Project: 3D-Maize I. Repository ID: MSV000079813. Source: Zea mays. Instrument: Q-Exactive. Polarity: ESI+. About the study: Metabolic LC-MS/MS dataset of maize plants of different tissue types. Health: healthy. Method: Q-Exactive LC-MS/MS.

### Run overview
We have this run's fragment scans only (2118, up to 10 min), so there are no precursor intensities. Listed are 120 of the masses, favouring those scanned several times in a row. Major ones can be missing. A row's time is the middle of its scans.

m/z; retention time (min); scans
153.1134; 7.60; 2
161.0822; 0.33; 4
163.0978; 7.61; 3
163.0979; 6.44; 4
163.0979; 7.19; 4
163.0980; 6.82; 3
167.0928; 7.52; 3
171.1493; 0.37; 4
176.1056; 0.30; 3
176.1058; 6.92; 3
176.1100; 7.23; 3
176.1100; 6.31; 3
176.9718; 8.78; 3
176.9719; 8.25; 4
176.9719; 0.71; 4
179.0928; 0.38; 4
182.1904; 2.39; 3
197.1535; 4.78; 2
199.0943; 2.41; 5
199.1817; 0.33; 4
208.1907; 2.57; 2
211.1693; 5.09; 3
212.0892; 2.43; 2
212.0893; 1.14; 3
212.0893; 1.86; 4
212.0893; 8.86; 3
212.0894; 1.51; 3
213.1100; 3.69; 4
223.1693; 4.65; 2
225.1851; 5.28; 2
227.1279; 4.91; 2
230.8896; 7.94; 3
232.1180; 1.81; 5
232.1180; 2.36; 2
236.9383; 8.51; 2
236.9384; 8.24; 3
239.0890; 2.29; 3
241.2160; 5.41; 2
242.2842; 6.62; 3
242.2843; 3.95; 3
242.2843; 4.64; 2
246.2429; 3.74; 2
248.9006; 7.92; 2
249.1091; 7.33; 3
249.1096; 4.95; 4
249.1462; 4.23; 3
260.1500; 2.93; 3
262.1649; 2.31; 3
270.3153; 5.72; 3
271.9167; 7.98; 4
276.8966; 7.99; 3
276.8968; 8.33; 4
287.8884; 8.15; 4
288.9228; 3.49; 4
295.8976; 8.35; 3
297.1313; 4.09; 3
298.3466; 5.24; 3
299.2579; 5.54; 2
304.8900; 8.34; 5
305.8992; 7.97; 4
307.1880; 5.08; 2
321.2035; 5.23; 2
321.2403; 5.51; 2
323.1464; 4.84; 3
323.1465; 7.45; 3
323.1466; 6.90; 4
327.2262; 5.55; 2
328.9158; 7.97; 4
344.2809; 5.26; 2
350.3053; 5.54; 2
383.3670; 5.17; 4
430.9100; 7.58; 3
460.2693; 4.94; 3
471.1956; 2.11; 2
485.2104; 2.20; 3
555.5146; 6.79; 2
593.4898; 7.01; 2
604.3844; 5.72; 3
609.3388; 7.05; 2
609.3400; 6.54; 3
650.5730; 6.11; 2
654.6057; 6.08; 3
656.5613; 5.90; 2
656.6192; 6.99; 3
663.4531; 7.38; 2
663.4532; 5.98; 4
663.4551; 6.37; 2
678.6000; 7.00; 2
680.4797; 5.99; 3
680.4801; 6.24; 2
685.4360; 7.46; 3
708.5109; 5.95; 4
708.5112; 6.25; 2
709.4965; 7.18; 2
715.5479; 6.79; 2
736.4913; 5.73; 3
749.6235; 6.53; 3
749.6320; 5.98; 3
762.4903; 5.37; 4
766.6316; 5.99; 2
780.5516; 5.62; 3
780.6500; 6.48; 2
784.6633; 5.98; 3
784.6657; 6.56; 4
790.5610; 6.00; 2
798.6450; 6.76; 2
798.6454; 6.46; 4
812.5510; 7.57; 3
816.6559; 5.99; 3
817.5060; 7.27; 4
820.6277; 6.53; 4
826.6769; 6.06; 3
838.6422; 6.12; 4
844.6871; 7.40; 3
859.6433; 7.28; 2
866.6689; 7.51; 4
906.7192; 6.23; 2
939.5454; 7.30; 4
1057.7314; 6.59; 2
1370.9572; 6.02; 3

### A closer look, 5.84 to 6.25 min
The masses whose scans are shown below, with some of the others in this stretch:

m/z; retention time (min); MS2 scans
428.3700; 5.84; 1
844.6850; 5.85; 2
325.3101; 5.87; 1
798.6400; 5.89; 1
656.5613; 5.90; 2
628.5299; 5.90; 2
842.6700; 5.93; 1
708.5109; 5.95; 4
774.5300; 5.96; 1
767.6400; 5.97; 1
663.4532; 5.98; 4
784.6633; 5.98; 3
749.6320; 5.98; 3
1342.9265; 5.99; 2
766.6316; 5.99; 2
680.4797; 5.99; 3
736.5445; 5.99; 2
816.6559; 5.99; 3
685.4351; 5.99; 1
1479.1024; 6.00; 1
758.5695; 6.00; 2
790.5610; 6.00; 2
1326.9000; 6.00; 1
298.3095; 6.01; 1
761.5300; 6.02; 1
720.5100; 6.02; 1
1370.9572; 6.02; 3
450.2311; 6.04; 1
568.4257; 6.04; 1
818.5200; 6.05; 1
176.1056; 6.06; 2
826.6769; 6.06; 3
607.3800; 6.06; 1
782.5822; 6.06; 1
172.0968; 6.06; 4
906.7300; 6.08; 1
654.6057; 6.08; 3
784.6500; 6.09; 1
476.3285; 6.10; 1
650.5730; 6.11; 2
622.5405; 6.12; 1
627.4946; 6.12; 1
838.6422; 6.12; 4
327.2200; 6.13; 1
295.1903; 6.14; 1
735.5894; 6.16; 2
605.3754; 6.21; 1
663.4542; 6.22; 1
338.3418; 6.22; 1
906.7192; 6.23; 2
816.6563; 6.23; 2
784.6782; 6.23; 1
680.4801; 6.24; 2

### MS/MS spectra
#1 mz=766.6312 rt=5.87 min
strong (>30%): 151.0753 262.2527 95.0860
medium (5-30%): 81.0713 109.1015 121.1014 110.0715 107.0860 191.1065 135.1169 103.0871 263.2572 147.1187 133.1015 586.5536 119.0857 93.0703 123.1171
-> Small ions: 135.1169 C10H15+, 133.1015 C10H13+, 123.1171 C9H15+, 121.1014 C9H13+, 119.0857 C9H11+, 110.0715 C5H8N3+, 109.1015 C8H13+, 107.0860 C8H11+, 103.0871 C4H11N2O+, 95.0860 C7H11+, 93.0703 C7H9+. Commonly read as 110.0715 (histidine immonium), though other structures fit.

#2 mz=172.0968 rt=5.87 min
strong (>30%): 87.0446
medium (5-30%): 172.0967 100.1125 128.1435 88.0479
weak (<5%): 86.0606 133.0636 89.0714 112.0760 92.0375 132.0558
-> Ion formula C8H14NO3+; adduct and structure open.
Peaks: 87.0446 = C4H7O2+ | 100.1125 = C6H14N+ | 172.0967 = precursor

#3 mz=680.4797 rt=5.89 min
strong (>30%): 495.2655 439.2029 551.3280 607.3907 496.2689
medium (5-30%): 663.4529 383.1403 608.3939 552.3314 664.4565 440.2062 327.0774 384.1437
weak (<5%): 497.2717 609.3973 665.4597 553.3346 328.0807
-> Best ion formula, uncertain: C42H67NO4P+. This scan alone may not settle the call.

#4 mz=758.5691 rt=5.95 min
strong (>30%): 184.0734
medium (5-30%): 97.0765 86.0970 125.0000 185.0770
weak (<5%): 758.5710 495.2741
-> Level 3: PC 34:2 | C42H80NO8P | [M+H]+.
Peaks: 86.0970 = C5H12N+ | 125.0000 = C2H6O4P+ | 184.0734 = C5H15NO4P+ | 758.5710 = precursor

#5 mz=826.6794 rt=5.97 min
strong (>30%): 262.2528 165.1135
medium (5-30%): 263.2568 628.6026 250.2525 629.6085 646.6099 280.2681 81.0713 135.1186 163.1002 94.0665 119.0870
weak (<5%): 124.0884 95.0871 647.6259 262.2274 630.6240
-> Ion C48H92NO9+, likely [M+H]+ of C48H91NO9; structure open. Class: Sphingolipids.
Peaks: 94.0665 = C6H8N+ | 119.0870 = C9H11+ | 165.1135 = C7H17O4+ | 262.2528 = C18H32N+ | 630.6240 = C42H80NO2+

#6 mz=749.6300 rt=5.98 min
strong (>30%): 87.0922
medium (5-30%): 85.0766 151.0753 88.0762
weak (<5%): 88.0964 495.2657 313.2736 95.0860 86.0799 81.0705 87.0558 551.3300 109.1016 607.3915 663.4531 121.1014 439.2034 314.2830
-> Small ions: 88.0762 C4H10NO+, 87.0922 C4H11N2+, 85.0766 C4H9N2+.

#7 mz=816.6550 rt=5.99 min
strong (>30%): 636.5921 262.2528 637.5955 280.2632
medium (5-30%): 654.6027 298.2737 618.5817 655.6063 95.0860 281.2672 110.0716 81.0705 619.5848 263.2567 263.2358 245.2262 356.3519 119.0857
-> Best ion formula, uncertain: C46H90NO10+. This scan alone may not settle the call.

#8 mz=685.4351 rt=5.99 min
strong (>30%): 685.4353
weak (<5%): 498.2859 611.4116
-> Best ion formula, uncertain: C42H63NaO4P+. This ion alone may not settle the call.

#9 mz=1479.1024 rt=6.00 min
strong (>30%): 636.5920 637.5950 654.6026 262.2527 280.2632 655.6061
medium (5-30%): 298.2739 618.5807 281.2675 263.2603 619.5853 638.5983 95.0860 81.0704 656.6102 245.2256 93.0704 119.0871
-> Small ions: 95.0860 C7H11+, 93.0704 C7H9+, 81.0704 C6H9+.

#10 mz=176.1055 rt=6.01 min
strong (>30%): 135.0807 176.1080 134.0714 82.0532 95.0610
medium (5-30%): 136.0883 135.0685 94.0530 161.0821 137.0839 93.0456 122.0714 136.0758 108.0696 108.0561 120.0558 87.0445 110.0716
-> Small ions: 134.0714 C7H8N3+, 122.0714 C6H8N3+, 120.0558 C6H6N3+, 110.0716 C5H8N3+, 108.0561 C5H6N3+.

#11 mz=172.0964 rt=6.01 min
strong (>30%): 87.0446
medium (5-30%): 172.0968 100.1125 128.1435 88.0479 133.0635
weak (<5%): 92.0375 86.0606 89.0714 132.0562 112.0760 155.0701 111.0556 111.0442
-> Ion formula C8H14NO3+; adduct and structure open.
Peaks: 87.0446 = C4H7O2+ | 100.1125 = C6H14N+ | 172.0968 = precursor

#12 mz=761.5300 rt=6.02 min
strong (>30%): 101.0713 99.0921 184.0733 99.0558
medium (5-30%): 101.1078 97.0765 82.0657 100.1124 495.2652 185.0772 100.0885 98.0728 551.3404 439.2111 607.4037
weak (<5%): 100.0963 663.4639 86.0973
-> Small ions: 101.1078 C5H13N2+, 101.0713 C4H9N2O+, 100.1124 C6H14N+, 99.0921 C5H11N2+, 99.0558 C4H7N2O+, 97.0765 C5H9N2+, 82.0657 C5H8N+.

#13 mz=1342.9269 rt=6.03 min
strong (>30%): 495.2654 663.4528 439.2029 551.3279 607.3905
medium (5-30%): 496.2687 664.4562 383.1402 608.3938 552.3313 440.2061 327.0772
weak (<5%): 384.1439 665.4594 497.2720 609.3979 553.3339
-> Best ion formula, uncertain: C84H130NO8P2+. This ion alone may not settle the call. Much of the strong signal is not assigned to this ion.

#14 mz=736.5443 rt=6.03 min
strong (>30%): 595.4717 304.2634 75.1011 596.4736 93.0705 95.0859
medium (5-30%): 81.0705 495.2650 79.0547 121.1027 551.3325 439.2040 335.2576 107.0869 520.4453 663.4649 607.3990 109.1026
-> Small ions: 95.0859 C7H11+, 93.0705 C7H9+, 81.0705 C6H9+, 79.0547 C6H7+.

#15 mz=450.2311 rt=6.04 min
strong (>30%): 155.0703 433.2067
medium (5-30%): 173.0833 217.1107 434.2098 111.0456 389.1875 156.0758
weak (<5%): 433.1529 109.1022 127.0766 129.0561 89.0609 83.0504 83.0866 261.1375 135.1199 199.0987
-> Likely 1,4,7,14,17,20-hexaoxacyclohexacosane-8,13,21,26-tetrone, O=C1CCCCC(=O)OCCOCCOC(=O)CCCCC(=O)OCCOCCO1 (C20H32O10, [M+NH4]+). Class: Carboxylic acids and derivatives.
Structure candidates for C20H32O10 [M+NH4]+, most likely first: 1,4,7,14,17,20-hexaoxacyclohexacosane-8,13,21,26-tetrone, O=C1CCCCC(=O)OCCOCCOC(=O)CCCCC(=O)OCCOCCO1 (0.74) | none of these (0.26)
Peaks: 155.0703 = C8H11O3+ | 217.1107 = C13H15NO2+• | 433.2067 = C20H33O10+

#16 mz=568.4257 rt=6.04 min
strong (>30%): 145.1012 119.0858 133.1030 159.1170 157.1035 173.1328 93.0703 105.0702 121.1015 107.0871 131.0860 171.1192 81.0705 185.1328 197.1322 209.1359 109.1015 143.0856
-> Small ions: 173.1328 C13H17+, 159.1170 C12H15+, 145.1012 C11H13+, 143.0856 C11H11+, 131.0860 C10H11+, 121.1015 C9H13+, 119.0858 C9H11+, 109.1015 C8H13+, 105.0702 C8H9+, 93.0703 C7H9+, 81.0705 C6H9+.

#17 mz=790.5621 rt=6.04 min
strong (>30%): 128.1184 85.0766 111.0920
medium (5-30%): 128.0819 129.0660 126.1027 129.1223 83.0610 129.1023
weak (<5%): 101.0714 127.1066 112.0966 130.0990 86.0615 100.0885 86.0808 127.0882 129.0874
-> Best ion formula, uncertain: C42H81NO10P+. This scan alone may not settle the call.

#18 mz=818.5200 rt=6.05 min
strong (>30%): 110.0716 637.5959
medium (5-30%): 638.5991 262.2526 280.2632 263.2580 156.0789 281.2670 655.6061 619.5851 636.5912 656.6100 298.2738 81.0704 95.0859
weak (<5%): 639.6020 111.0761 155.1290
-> Small ions: 110.0716 C5H8N3+, 95.0859 C7H11+, 81.0704 C6H9+. Commonly read as 110.0716 (histidine immonium), though other structures fit.

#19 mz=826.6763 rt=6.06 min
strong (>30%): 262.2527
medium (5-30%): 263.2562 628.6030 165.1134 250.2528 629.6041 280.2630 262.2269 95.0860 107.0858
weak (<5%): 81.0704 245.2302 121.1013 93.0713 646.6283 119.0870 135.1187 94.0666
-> Small ions: 107.0858 C8H11+, 95.0860 C7H11+.

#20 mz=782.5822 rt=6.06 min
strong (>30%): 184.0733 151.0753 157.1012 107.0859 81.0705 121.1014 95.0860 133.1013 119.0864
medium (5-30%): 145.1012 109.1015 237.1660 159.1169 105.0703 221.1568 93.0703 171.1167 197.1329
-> Small ions: 159.1169 C12H15+, 157.1012 C12H13+, 145.1012 C11H13+, 133.1013 C10H13+, 121.1014 C9H13+, 119.0864 C9H11+, 109.1015 C8H13+, 107.0859 C8H11+, 105.0703 C8H9+, 95.0860 C7H11+, 93.0703 C7H9+, 81.0705 C6H9+.

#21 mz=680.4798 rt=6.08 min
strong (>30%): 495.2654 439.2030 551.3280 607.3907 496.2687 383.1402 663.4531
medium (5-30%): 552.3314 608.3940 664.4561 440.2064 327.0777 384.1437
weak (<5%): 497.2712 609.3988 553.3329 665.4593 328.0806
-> Best ion formula, uncertain: C42H67NO4P+. This scan alone may not settle the call.

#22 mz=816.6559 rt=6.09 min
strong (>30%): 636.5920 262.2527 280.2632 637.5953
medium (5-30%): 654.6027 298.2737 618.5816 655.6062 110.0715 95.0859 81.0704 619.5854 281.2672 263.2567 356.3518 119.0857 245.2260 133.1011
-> Best ion formula, uncertain: C46H90NO10+. This scan alone may not settle the call.

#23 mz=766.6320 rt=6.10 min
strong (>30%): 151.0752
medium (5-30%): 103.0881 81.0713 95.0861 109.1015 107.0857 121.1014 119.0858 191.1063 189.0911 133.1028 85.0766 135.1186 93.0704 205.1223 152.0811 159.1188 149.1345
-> Small ions: 121.1014 C9H13+, 119.0858 C9H11+, 109.1015 C8H13+, 107.0857 C8H11+, 95.0861 C7H11+, 93.0704 C7H9+, 85.0766 C4H9N2+.

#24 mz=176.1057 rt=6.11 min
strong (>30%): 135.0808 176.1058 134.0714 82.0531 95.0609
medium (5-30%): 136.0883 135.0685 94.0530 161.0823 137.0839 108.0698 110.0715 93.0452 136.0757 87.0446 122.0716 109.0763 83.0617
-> Small ions: 134.0714 C7H8N3+, 122.0716 C6H8N3+, 110.0715 C5H8N3+, 109.0763 C6H9N2+.

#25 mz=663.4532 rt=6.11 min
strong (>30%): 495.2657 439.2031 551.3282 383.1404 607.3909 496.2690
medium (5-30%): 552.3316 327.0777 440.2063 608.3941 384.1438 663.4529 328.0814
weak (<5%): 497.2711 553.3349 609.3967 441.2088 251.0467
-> [M+H]+ of Tris(2,4-di-tert-butylphenyl)phosphate (C42H63O4P); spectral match. CC(C)(C)c1ccc(OP(=O)(Oc2ccc(C(C)(C)C)cc2C(C)(C)C)Oc2ccc(C(C)(C)C)cc2C(C)(C)C)c(C(C)(C)C)c1. Belongs to Organic phosphoric acids and derivatives.
Peaks: 495.2657 = C30H40O4P+ | 607.3909 = C38H56O4P+ | 663.4529 = precursor

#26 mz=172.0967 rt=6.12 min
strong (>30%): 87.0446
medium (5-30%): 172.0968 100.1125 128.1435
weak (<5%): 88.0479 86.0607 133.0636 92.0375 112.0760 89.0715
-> Ion formula C8H14NO3+; adduct and structure open.
Peaks: 87.0446 = C4H7O2+ | 100.1125 = C6H14N+ | 172.0968 = precursor

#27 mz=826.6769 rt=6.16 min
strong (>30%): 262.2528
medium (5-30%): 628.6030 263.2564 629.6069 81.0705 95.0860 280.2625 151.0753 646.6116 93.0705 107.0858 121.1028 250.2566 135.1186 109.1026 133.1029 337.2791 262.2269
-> Best ion formula, uncertain: C48H92NO9+. This spectrum alone may not be enough to confirm it.

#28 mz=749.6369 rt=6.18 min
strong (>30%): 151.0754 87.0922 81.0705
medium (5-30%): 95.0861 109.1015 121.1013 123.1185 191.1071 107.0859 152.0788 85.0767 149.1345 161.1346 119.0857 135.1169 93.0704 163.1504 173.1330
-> Small ions: 173.1330 C13H17+, 135.1169 C10H15+, 121.1013 C9H13+, 119.0857 C9H11+, 109.1015 C8H13+, 107.0859 C8H11+, 95.0861 C7H11+, 93.0704 C7H9+, 87.0922 C4H11N2+, 85.0767 C4H9N2+, 81.0705 C6H9+.

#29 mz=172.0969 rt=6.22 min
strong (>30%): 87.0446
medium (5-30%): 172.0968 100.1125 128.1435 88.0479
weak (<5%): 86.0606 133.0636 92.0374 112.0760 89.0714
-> Ion formula C8H14NO3+; adduct and structure open.
Peaks: 87.0446 = C4H7O2+ | 100.1125 = C6H14N+ | 172.0968 = precursor

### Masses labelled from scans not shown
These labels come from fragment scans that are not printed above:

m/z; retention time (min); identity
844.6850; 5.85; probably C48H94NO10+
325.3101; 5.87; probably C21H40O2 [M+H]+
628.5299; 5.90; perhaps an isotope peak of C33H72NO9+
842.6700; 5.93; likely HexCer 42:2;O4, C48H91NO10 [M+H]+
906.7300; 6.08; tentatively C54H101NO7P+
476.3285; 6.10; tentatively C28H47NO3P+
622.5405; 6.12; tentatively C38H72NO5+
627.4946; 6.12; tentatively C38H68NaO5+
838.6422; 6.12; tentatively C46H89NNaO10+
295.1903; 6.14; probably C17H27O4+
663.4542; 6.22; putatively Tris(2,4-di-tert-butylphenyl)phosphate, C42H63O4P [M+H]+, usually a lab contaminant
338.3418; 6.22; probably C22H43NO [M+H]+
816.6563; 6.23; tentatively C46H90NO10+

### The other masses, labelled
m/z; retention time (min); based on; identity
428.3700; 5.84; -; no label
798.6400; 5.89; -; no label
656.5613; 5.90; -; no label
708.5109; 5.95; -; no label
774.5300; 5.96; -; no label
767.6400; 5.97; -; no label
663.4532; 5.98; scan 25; putatively Tris(2,4-di-tert-butylphenyl)phosphate, C42H63O4P [M+H]+, usually a lab contaminant
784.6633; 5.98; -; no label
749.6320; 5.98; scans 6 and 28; no label
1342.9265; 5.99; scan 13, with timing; probably [2M+NH4]+ of the molecule that gives 663.4532 (putatively Tris(2,4-di-tert-butylphenyl)phosphate), usually a lab contaminant
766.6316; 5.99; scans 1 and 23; no label
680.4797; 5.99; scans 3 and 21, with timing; probably [M+NH4]+ of the molecule that gives 663.4532 (putatively Tris(2,4-di-tert-butylphenyl)phosphate), usually a lab contaminant
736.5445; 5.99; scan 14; no label
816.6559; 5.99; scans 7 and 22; tentatively C46H90NO10+
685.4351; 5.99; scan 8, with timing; probably [M+Na]+ of the molecule that gives 663.4532 (putatively Tris(2,4-di-tert-butylphenyl)phosphate), usually a lab contaminant
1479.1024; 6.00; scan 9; no label
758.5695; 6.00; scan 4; PC 34:2, C42H80NO8P [M+H]+
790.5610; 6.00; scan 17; tentatively C42H81NO10P+
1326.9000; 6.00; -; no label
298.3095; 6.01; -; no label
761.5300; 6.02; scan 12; no label
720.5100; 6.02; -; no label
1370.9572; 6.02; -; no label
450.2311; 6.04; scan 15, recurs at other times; likely 1,4,7,14,17,20-hexaoxacyclohexacosane-8,13,21,26-tetrone, C20H32O10 [M+NH4]+, usually a lab contaminant (perhaps background, or a peak's tail)
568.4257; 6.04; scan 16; no label
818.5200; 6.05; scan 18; no label
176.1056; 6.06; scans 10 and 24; no label
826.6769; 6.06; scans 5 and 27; probably C48H91NO9 [M+H]+
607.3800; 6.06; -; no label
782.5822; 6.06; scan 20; no label
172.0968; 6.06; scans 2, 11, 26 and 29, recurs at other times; C8H14NO3+ (perhaps background, or a peak's tail)
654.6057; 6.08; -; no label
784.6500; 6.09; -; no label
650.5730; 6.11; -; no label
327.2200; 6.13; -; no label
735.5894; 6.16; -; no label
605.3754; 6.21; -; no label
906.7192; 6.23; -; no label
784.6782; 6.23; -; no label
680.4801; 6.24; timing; probably [M+NH4]+ of the molecule that gives 663.4542 (putatively Tris(2,4-di-tert-butylphenyl)phosphate), usually a lab contaminant

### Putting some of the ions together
- At 5.98 min, 4 masses probably come from one molecule, putatively Tris(2,4-di-tert-butylphenyl)phosphate (C42H63O4P), usually a lab contaminant: 663.4532 [M+H]+, 685.4351 [M+Na]+, 680.4797 [M+NH4]+ and 1342.9265 [2M+NH4]+.
- At 6.22 min, 2 masses probably come from one molecule, putatively Tris(2,4-di-tert-butylphenyl)phosphate (C42H63O4P), usually a lab contaminant: 663.4542 [M+H]+ and 680.4801 [M+NH4]+.